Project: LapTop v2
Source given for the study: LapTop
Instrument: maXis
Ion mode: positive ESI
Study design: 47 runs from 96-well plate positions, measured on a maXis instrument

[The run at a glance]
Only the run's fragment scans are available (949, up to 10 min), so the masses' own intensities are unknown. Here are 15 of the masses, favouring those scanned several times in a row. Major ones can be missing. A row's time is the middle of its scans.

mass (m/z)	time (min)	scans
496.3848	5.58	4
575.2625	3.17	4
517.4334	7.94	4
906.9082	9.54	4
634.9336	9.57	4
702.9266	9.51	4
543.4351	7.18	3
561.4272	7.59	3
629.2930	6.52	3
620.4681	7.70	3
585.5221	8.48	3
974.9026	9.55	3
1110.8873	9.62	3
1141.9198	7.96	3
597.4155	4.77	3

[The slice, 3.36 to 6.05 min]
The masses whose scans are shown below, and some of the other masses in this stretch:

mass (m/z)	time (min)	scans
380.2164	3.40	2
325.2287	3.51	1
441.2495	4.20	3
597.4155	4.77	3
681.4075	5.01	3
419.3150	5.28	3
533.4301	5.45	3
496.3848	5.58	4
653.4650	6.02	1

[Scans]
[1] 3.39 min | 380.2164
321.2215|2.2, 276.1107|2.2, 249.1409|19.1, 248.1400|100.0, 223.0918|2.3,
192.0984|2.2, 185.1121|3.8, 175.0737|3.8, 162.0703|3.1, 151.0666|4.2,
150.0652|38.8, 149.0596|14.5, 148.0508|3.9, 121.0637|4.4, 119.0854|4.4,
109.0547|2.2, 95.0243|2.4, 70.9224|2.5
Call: Best ion formula, uncertain: C19H30N3O5+. Confidence 0.59.
Peaks:
  248.1400: C13H18N3O2+
  150.0652: C7H8N3O+
  149.0596: C9H9O2+
  119.0854: C9H11+

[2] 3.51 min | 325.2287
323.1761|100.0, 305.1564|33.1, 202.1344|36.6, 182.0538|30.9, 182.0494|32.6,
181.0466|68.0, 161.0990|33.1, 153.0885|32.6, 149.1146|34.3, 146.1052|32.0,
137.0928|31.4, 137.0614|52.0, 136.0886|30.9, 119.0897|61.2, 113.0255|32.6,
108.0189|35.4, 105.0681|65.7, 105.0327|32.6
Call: Best ion formula, uncertain: C21H29N2O+. This scan alone may not settle the call. Much of the strong signal is not assigned to this ion.

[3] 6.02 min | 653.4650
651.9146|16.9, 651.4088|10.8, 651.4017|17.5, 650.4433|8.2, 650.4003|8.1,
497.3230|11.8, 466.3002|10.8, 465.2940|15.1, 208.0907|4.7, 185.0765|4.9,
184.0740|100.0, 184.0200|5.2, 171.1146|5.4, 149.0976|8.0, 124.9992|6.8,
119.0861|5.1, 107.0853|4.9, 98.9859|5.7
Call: Probably SM 31:5;O2, C36H65N2O6P, as [M+H]+. Confidence 0.75.
Peaks:
  184.0740: C5H15NO4P+
  119.0861: C9H11+
  107.0853: C8H11+

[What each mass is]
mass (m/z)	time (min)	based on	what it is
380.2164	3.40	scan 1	tentatively C19H30N3O5+
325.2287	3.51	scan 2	tentatively C21H29N2O+ (the spectrum may be mixed)
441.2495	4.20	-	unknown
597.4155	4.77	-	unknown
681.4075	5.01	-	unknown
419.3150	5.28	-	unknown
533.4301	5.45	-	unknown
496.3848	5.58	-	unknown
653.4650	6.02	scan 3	likely SM 31:5;O2, C36H65N2O6P [M+H]+